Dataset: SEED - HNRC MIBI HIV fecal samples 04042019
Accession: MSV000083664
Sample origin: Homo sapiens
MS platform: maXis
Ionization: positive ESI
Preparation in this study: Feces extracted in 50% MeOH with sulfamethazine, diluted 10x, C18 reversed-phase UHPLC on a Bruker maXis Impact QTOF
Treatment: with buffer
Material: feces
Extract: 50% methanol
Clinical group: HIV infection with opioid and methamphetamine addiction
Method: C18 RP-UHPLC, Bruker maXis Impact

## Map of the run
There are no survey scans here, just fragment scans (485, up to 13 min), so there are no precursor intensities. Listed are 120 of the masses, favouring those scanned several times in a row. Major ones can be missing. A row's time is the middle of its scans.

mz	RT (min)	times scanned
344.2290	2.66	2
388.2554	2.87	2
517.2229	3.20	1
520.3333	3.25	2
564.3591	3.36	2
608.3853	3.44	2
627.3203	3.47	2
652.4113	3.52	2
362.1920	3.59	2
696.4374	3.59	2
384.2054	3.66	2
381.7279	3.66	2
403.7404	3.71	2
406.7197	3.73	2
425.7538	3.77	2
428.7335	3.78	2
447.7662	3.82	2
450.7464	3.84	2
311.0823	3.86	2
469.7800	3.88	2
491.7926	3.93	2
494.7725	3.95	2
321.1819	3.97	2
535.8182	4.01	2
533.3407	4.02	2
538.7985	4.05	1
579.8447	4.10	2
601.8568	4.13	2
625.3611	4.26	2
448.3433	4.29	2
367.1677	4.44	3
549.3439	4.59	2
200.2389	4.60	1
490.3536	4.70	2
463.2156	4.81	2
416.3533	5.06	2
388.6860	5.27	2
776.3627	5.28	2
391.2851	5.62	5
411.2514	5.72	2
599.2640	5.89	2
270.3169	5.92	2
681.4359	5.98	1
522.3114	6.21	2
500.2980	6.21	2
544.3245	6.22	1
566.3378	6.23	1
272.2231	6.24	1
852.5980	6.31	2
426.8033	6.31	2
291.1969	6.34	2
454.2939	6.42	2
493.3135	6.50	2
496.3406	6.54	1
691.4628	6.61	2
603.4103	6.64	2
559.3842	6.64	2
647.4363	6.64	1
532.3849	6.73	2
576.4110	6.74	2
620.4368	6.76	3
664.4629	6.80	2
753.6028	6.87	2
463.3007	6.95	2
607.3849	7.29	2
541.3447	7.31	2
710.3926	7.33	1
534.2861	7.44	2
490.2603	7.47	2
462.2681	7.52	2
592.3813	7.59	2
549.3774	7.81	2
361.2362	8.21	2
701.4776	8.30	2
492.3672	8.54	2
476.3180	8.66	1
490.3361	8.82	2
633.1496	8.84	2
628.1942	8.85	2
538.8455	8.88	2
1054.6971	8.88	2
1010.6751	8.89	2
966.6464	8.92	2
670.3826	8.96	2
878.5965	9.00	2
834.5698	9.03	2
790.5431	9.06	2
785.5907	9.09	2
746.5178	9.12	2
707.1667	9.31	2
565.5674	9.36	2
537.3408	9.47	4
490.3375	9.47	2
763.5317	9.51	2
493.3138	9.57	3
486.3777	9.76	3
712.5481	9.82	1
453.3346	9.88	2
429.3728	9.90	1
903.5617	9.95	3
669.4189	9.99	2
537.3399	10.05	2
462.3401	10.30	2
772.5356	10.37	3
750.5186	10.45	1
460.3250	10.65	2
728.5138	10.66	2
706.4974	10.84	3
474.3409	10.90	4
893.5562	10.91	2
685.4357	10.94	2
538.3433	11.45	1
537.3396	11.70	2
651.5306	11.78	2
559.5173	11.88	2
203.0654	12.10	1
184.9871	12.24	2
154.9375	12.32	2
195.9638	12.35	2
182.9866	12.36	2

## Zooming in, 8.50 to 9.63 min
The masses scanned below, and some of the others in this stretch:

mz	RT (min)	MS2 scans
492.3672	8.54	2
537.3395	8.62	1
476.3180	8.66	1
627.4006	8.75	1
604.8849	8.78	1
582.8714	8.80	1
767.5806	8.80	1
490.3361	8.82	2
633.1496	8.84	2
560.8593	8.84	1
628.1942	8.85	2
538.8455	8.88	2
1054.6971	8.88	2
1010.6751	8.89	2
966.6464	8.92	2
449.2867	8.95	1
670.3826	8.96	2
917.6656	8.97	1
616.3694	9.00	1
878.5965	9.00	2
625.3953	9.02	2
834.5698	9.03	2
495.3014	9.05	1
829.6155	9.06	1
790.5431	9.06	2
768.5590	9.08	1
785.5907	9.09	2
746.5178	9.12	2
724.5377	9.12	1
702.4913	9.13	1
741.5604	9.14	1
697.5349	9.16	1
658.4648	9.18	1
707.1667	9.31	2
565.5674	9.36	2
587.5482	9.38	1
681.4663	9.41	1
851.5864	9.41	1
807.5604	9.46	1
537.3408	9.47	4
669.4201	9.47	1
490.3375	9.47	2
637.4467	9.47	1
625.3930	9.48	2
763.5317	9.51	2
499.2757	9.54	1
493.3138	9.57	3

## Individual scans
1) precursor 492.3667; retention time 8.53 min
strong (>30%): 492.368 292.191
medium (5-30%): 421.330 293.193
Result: C27H51NNaO5+; most likely C27H51NO5 as [M+Na]+. No structure assigned.
Peak formulas, by exact mass:
492.368 precursor
421.330 C24H46NaO4+ (C3H5NO lost)
292.191 C15H27NNaO3+

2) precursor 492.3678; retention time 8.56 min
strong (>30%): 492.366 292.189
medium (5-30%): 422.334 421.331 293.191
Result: C27H51NNaO5+; most likely C27H51NO5 as [M+Na]+. No structure assigned.
Peak formulas, by exact mass:
492.366 precursor
421.331 C24H46NaO4+ (C3H5NO lost)
292.189 C15H27NNaO3+

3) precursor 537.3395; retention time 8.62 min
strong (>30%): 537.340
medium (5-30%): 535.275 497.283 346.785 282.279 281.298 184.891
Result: Ion formula probably C28H50NaO8+. Another ion of the same compound would help confirm this.

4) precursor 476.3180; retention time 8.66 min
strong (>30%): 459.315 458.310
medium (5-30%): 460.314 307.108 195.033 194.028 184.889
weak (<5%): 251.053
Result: Ion formula probably C28H46NO3S+.
Peak formulas, by exact mass:
458.310 C28H44NO2S+ (H2O lost)
194.028 C9H8NO2S+

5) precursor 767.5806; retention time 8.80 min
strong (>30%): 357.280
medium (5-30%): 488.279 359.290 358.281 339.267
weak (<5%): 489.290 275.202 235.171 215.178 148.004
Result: C48H79O7+; most likely C48H78O7 as [M+H]+. No structure assigned.
Peak formulas, by exact mass:
488.279 C28H40O7+•
357.280 C24H37O2+
Structure candidates for C48H78O7 [M+H]+, most likely first:
CC(CCC(=O)OC1CCC2(C)C(C1)CC(O)C1C2CCC2(C)C(C(C)CCC(=O)O)CCC12)C1CCC2C3C(O)CC4CC(O)CCC4(C)C3CCC12C: 0.12
CC(CCC(=O)OC1CCC2(C)C(CCC3C2CC(O)C2(C)C(C(C)CCC(=O)O)CCC32)C1)C1CCC2C3CCC4CC(O)CCC4(C)C3CC(O)C12C: 0.08
CC(CCC(=O)O)C1CCC2C3C(O)CC4CC(OC(=O)CCC(C)C5CCC6C7CCC8CC(O)CCC8(C)C7CC(O)C56C)CCC4(C)C3CCC12C: 0.03
CC(CCC(=O)OC1CCC2(C)C(C1)CC(O)C1C2CCC2(C)C(C(C)CCC(=O)O)CCC12)C1CCC2C3CC(O)C4CC(O)CCC4(C)C3CCC12C: 0.03
CC(CCC(=O)OC1CC2CC(O)CCC2(C)C2CCC3(C)C(C(C)CCC(=O)O)CCC3C12)C1CCC2C3C(O)CC4CC(O)CCC4(C)C3CCC12C: 0.03
none of these: 0.71

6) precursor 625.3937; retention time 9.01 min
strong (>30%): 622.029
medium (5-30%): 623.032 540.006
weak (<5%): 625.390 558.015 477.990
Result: Ion formula probably C32H58NaO10+. Another ion of the same compound would help confirm this. Much of the strong signal is not assigned to this ion.

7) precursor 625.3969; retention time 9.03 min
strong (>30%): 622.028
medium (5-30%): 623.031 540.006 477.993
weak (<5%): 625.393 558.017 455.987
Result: Ion formula probably C32H58NaO10+. Another ion of the same compound would help confirm this. Much of the strong signal is not assigned to this ion.

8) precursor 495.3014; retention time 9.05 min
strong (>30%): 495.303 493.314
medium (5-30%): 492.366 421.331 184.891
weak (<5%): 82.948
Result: Ion formula probably C33H39N2O2+.

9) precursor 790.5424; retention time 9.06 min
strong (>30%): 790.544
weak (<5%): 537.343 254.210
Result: Ion formula probably C45H77NO8P+. This scan alone may not settle the call.

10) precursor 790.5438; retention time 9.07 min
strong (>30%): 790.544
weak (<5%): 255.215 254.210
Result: Ion formula probably C45H77NO8P+. This scan alone may not settle the call.

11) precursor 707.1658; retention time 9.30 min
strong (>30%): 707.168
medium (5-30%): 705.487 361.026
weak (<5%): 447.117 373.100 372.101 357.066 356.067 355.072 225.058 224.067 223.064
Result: Reads as siloxane background ion. This scan alone may not settle the call.

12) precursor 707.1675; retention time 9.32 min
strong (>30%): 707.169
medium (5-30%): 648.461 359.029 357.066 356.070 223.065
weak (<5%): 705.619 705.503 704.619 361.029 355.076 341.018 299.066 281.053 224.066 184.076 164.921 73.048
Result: Reads as siloxane background ion. This scan alone may not settle the call.

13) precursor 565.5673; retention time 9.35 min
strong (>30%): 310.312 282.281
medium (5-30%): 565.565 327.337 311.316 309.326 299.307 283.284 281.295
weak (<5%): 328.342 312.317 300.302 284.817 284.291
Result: Likely N-[2-(hexadecanoylamino)ethyl]octadecanamide, CCCCCCCCCCCCCCCCCC(=O)NCCNC(=O)CCCCCCCCCCCCCCC or a close isomer (C36H72N2O2, [M+H]+).
Peak formulas, by exact mass:
565.565 precursor
310.312 C20H40NO+
299.307 C18H39N2O+
282.281 C18H36NO+
281.295 C18H37N2+

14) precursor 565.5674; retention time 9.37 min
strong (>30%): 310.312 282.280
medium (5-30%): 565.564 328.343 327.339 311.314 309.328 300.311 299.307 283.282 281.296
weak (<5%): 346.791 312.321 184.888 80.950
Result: Likely N-[2-(hexadecanoylamino)ethyl]octadecanamide, CCCCCCCCCCCCCCCCCC(=O)NCCNC(=O)CCCCCCCCCCCCCCC or a close isomer (C36H72N2O2, [M+H]+).
Peak formulas, by exact mass:
327.339 C20H43N2O+
310.312 C20H40NO+
309.328 C20H41N2+
299.307 C18H39N2O+
282.280 C18H36NO+
281.296 C18H37N2+

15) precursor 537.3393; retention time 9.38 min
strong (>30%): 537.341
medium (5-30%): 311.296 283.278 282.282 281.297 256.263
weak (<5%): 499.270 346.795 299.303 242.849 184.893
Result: Ion formula probably C28H50NaO8+. Another ion of the same compound would help confirm this.

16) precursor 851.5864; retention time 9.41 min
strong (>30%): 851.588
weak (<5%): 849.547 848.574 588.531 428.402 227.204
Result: [M+Na]+ of C46H84O12; a weak lead is CCCCCCCCCCCC(=O)OCCOCCOCCOCCOCCOCCOCCOCCOCCOCCOc1ccc(CCCCCCCC)cc1 or something close to it. Another ion of the same compound would help confirm this.
Peak formulas, by exact mass:
851.588 precursor
227.204 C14H27O2+

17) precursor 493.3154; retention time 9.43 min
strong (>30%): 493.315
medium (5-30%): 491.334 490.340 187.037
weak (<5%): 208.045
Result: Composition C26H46NaO7+; not identified further. Another ion of the same compound would help confirm this.

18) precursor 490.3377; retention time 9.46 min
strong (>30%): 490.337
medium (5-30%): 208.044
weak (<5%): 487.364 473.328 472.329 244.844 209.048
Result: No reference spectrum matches. Candidate ion formulas, none certain: C29H48NO3S+, score 0.13. Precursor loses H2O to 472.329.

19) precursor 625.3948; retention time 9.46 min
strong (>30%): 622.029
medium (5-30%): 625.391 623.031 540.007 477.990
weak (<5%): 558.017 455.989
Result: Ion formula probably C32H58NaO10+. Another ion of the same compound would help confirm this. Much of the strong signal is not assigned to this ion.

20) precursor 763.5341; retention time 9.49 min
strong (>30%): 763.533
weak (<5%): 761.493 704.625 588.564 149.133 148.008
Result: Composition C42H76NaO10+; not identified further. Another ion of the same compound would help confirm this.

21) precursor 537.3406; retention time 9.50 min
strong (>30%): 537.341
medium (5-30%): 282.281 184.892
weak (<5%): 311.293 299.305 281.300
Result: Composition C28H50NaO8+; not identified further. Another ion of the same compound would help confirm this.

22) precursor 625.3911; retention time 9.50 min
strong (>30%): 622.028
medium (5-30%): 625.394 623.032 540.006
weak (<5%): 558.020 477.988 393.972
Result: Ion formula probably C32H58NaO10+. Another ion of the same compound would help confirm this. Much of the strong signal is not assigned to this ion.

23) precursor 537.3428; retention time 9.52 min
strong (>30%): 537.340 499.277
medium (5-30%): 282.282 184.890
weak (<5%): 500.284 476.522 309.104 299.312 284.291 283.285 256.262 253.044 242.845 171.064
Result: Ion formula probably C28H50NaO8+. Another ion of the same compound would help confirm this.

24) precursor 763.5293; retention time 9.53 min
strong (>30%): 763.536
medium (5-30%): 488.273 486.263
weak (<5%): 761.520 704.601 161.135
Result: Ion formula probably C42H76NaO10+. Another ion of the same compound would help confirm this.

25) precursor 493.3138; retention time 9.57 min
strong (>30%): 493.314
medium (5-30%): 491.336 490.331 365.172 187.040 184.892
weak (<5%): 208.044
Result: Ion formula probably C26H46NaO7+. Another ion of the same compound would help confirm this.

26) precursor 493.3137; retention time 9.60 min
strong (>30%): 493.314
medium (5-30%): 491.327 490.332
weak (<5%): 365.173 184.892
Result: Ion formula probably C26H46NaO7+. Another ion of the same compound would help confirm this.

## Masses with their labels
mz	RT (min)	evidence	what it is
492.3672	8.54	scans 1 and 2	probably C27H51NO5 [M+Na]+
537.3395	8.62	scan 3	tentatively C28H50NaO8+
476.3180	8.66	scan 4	tentatively C28H46NO3S+
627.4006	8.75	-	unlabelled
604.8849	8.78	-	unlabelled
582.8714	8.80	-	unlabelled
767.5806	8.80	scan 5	probably C48H78O7 [M+H]+
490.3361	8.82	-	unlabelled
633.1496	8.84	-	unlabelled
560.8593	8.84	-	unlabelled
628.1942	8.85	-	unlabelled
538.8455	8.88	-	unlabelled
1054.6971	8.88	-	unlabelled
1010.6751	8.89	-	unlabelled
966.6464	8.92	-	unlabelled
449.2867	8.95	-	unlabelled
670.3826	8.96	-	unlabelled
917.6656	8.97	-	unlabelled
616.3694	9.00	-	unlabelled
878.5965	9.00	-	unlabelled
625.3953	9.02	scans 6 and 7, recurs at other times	tentatively C32H58NaO10+ (the spectrum may be mixed) (perhaps background, or a peak's tail)
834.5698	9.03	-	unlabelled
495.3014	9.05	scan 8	tentatively C33H39N2O2+
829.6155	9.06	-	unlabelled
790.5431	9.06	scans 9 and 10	tentatively C45H77NO8P+
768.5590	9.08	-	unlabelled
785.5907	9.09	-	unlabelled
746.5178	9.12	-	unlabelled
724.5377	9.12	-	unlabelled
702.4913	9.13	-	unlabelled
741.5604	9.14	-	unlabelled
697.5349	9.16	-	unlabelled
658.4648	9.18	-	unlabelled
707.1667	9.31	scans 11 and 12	probably a siloxane background ion
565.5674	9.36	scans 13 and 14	likely N-[2-(hexadecanoylamino)ethyl]octadecanamide or an isomer, C36H72N2O2 [M+H]+, usually a lab contaminant
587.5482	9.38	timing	probably [M+Na]+ of the molecule that gives 565.5674 (likely N-[2-(hexadecanoylamino)ethyl]octadecanamide or an isomer), usually a lab contaminant
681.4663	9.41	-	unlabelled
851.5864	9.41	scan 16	tentatively CCCCCCCCCCCC(=O)OCCOCCOCCOCCOCCOCCOCCOCCOCCOCCOc1ccc(CCCCCCCC)cc1 or an isomer, C46H84O12 [M+Na]+, usually a lab contaminant
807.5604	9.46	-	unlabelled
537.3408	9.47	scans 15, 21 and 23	tentatively C28H50NaO8+
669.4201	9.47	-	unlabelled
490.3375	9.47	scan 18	unlabelled
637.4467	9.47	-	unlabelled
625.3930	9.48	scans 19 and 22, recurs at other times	tentatively C32H58NaO10+ (the spectrum may be mixed) (perhaps background, or a peak's tail)
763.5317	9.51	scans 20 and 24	probably C42H76NaO10+
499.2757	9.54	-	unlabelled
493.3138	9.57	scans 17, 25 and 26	probably C26H46NaO7+

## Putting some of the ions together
- At 9.36 min, 2 masses probably come from one molecule, likely N-[2-(hexadecanoylamino)ethyl]octadecanamide or an isomer (C36H72N2O2), usually a lab contaminant: 565.5674 [M+H]+ and 587.5482 [M+Na]+.